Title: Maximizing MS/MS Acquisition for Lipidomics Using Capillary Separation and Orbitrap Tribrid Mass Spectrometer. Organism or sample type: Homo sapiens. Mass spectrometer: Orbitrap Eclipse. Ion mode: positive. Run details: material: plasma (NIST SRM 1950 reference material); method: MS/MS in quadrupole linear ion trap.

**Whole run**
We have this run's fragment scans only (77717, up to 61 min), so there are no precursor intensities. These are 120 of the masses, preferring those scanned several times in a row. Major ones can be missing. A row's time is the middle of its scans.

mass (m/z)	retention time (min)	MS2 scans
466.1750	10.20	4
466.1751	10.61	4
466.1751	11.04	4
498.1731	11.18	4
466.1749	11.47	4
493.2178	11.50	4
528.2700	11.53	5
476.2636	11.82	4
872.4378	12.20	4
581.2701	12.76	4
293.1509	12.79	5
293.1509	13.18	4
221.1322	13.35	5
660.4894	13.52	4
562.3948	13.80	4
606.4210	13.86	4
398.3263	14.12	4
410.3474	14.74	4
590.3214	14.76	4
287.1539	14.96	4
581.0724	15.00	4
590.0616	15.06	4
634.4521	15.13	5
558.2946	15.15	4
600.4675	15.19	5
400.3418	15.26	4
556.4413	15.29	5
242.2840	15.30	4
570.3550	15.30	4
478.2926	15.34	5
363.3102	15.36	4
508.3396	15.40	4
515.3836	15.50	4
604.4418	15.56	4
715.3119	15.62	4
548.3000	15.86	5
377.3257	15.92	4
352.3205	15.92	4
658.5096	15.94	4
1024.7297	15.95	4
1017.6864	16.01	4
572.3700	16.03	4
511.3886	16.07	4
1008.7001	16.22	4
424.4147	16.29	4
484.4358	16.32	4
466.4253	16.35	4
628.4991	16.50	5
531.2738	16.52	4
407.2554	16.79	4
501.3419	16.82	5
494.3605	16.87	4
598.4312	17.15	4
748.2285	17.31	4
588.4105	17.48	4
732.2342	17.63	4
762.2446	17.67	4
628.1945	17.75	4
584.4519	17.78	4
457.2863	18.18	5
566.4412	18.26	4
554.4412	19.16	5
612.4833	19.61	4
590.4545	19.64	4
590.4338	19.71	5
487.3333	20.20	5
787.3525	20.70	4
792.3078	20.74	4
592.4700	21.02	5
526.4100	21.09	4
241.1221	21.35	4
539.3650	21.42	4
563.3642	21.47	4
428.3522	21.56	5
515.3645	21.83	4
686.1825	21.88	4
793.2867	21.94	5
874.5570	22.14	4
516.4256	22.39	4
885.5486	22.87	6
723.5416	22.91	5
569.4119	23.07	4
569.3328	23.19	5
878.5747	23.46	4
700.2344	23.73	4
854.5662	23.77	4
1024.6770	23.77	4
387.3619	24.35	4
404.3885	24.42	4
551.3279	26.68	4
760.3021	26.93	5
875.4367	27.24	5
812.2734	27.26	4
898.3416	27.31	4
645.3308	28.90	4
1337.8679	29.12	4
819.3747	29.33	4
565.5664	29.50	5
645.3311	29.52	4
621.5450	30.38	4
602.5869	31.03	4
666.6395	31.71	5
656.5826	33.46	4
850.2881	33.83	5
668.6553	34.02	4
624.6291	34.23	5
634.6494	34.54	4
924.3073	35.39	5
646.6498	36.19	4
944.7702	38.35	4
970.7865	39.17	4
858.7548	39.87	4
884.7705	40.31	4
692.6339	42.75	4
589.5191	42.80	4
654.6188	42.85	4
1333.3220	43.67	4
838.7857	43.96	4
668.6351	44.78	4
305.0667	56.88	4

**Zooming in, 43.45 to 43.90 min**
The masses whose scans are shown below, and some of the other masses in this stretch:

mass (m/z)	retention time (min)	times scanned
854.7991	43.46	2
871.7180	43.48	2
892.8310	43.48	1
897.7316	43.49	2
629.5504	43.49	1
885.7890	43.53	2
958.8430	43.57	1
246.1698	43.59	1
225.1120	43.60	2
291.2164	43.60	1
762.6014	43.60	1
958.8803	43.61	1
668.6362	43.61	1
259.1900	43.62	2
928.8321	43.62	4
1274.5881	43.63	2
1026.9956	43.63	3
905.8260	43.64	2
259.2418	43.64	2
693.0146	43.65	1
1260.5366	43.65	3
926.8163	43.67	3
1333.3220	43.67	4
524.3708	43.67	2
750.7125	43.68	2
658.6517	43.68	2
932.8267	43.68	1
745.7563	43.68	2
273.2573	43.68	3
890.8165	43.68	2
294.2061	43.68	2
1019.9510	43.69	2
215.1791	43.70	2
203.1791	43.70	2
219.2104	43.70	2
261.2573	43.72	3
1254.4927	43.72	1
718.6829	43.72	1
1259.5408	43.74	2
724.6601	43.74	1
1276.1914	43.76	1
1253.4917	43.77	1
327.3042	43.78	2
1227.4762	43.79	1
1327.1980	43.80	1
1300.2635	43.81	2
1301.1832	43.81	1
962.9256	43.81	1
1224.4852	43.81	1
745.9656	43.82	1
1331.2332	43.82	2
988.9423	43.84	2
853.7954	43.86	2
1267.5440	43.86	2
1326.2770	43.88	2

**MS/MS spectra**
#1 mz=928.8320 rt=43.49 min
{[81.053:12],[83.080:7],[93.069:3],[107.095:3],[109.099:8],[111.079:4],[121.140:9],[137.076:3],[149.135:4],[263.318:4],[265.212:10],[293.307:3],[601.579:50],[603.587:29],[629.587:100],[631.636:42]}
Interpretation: Ion formula C59H110NO6+; adduct and structure open. (p = 0.98) Likely class: Glycerolipids.

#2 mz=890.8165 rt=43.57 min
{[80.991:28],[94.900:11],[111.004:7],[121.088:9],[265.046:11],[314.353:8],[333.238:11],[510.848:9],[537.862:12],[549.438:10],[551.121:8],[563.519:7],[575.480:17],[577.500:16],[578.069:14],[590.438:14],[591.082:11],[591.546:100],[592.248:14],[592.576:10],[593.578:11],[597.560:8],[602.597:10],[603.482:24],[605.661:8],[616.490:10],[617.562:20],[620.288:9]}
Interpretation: Ion formula probably C56H108NO6+. Some main peaks are unassigned, so the spectrum may be mixed.

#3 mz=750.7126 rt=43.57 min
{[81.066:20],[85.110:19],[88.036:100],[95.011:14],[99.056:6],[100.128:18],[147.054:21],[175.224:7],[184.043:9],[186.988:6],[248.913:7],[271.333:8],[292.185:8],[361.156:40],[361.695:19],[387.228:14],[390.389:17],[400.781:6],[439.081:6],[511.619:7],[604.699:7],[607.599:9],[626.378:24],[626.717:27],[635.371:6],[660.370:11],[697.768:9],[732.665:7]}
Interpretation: Ion formula probably C51H92NO2+. Some main peaks are unassigned, so the spectrum may be mixed.

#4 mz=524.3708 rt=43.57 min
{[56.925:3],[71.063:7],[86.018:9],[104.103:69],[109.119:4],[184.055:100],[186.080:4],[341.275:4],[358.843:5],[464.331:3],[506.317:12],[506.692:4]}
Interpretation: Ion formula probably C26H55NO7P+. This scan alone may not settle the call. Some main peaks are unassigned, so the spectrum may be mixed.

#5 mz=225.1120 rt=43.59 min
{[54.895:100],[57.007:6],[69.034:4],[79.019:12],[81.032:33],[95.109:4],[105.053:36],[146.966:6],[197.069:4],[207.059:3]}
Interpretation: Ion formula C12H17O4+; adduct and structure open. This scan alone may not settle the call.

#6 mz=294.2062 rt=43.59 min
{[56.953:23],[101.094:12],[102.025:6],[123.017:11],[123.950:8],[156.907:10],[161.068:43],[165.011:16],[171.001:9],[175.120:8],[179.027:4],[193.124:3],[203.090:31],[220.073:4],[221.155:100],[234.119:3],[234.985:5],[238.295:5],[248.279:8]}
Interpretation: Ion formula probably C17H28NO3+. Some main peaks are unassigned, so the spectrum may be mixed.

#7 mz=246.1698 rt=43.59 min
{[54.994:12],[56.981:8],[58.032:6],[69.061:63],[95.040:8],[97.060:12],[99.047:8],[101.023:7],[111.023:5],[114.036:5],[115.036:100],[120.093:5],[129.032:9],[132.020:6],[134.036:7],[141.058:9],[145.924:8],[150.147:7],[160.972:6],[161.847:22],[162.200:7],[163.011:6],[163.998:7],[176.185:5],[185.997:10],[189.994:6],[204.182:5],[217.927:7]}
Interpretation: Ion formula probably C12H24NO4+. Some main peaks are unassigned, so the spectrum may be mixed.

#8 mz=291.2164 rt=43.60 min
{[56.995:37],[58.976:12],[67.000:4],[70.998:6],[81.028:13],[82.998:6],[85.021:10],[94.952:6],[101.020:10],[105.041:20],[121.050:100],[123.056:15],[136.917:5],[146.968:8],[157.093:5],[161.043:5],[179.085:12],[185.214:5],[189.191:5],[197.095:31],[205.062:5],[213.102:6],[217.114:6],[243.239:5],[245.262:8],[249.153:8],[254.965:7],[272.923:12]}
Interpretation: Ion formula probably C15H31O5+.

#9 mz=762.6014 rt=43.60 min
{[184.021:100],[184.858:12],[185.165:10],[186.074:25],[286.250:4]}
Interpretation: Ion formula probably C42H85NO8P+.

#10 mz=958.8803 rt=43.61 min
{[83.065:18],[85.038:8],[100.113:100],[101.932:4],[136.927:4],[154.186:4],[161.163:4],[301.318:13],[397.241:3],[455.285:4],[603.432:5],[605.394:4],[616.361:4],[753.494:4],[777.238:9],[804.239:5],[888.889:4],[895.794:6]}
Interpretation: Ion formula probably C61H116NO6+.

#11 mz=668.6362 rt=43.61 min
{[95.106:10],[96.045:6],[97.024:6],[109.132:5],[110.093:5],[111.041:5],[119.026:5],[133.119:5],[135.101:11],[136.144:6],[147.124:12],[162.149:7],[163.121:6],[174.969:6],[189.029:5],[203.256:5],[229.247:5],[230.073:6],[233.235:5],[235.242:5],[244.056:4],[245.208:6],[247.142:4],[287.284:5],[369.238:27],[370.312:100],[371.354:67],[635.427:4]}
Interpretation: Ion formula probably C45H82NO2+. This scan alone may not settle the call.

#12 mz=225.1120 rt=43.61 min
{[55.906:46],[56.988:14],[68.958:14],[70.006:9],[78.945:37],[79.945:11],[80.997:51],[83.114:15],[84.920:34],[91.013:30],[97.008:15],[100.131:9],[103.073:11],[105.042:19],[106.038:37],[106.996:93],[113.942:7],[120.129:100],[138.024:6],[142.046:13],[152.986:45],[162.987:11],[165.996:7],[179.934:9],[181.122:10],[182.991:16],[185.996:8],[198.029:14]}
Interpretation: Ion formula C12H17O4+; adduct and structure open. This scan alone may not settle the call. Some main peaks are unassigned, so the spectrum may be mixed.

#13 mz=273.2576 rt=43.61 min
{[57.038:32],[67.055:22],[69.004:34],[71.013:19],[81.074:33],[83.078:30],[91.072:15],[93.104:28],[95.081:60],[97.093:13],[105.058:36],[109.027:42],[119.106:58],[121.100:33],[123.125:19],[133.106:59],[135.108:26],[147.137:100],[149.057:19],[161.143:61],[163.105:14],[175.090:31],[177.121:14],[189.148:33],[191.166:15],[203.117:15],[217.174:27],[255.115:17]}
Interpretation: Ion formula C20H33+; adduct and structure open. This scan alone may not settle the call. Some main peaks are unassigned, so the spectrum may be mixed.

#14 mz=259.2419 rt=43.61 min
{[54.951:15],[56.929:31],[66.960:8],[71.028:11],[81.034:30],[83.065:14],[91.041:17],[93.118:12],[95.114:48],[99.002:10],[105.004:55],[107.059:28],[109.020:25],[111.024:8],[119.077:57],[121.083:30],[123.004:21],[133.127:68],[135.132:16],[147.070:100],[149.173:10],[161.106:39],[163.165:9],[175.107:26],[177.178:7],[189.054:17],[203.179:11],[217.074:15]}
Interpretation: Mass differences fit C4H8 to 203.179. Ion formula C19H31+; adduct and structure open. This scan alone may not settle the call. Some main peaks are unassigned, so the spectrum may be mixed.

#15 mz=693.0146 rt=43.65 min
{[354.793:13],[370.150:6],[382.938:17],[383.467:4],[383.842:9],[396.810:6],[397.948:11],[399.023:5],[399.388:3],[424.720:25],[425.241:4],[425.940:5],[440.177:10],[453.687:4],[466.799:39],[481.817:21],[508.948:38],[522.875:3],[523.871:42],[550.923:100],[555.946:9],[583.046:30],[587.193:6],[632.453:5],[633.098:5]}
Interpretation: Reads as inorganic or metal-containing ion. (p = 0.65)

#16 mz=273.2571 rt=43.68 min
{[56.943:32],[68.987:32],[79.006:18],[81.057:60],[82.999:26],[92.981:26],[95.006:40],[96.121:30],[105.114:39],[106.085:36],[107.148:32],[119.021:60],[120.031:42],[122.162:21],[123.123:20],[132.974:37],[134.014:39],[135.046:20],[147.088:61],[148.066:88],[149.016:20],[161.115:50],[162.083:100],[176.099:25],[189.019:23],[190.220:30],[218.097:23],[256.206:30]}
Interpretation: Ion formula probably C20H33+. This scan alone may not settle the call. Some main peaks are unassigned, so the spectrum may be mixed.

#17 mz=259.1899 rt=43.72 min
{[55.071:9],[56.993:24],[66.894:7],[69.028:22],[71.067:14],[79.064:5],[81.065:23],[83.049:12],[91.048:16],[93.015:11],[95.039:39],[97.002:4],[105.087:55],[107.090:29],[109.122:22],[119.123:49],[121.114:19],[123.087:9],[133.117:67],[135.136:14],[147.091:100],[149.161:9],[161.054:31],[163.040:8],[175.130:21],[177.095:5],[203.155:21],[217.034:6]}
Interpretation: No annotation.

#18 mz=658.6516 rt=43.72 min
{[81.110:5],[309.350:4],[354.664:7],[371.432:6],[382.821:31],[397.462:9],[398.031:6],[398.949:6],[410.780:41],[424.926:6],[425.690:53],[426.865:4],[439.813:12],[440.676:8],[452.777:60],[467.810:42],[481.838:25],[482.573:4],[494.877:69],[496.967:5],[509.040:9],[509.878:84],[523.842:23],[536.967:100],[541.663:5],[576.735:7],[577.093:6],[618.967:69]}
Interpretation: Reads as inorganic or metal-containing ion. (p = 0.65)

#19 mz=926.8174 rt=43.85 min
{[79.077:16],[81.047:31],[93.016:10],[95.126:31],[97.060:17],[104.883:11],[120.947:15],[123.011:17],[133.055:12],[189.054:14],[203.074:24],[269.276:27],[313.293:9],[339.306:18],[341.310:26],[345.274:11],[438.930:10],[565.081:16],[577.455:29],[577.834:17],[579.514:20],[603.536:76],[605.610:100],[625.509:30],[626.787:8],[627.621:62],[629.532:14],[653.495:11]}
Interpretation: Ion formula C59H108NO6+; adduct and structure open.

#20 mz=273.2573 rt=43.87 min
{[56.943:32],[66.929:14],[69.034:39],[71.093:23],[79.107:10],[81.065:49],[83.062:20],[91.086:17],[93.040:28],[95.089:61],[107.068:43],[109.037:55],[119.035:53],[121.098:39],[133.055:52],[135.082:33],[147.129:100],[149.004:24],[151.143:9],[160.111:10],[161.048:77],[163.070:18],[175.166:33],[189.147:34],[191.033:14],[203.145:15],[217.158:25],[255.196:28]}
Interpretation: No annotation.

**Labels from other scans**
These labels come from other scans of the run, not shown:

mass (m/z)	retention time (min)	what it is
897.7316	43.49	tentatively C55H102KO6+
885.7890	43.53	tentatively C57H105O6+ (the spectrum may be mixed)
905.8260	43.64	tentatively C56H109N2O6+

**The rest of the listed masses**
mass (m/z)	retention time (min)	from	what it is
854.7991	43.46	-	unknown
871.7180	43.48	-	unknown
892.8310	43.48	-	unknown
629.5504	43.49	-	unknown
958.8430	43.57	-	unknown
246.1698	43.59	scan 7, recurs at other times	tentatively C12H24NO4+ (the spectrum may be mixed) (perhaps background, or a peak's tail)
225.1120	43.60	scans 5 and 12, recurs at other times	probably C12H17O4+ (perhaps background, or a peak's tail)
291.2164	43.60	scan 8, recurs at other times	tentatively C15H31O5+ (perhaps background, or a peak's tail)
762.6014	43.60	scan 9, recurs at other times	tentatively C42H85NO8P+ (perhaps background, or a peak's tail)
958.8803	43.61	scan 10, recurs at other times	tentatively C61H116NO6+ (perhaps background, or a peak's tail)
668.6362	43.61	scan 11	tentatively C45H82NO2+
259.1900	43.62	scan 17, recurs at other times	unknown (perhaps background, or a peak's tail)
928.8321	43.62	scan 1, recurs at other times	C59H110NO6+ (perhaps background, or a peak's tail)
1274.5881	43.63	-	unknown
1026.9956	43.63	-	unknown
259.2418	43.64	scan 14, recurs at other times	probably C19H31+ (the spectrum may be mixed) (perhaps background, or a peak's tail)
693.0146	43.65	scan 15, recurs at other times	probably an inorganic or metal-containing ion (perhaps background, or a peak's tail)
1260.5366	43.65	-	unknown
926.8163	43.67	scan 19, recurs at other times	probably C59H108NO6+ (perhaps background, or a peak's tail)
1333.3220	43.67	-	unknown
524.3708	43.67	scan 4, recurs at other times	tentatively C26H55NO7P+ (the spectrum may be mixed) (perhaps background, or a peak's tail)
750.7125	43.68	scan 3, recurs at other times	tentatively C51H92NO2+ (the spectrum may be mixed) (perhaps background, or a peak's tail)
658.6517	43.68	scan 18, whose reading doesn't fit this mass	unknown
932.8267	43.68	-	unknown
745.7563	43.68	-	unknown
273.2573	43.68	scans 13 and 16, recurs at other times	probably C20H33+ (the spectrum may be mixed) (perhaps background, or a peak's tail)
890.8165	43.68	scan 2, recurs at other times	tentatively C56H108NO6+ (the spectrum may be mixed) (perhaps background, or a peak's tail)
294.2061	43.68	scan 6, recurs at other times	tentatively C17H28NO3+ (the spectrum may be mixed) (perhaps background, or a peak's tail)
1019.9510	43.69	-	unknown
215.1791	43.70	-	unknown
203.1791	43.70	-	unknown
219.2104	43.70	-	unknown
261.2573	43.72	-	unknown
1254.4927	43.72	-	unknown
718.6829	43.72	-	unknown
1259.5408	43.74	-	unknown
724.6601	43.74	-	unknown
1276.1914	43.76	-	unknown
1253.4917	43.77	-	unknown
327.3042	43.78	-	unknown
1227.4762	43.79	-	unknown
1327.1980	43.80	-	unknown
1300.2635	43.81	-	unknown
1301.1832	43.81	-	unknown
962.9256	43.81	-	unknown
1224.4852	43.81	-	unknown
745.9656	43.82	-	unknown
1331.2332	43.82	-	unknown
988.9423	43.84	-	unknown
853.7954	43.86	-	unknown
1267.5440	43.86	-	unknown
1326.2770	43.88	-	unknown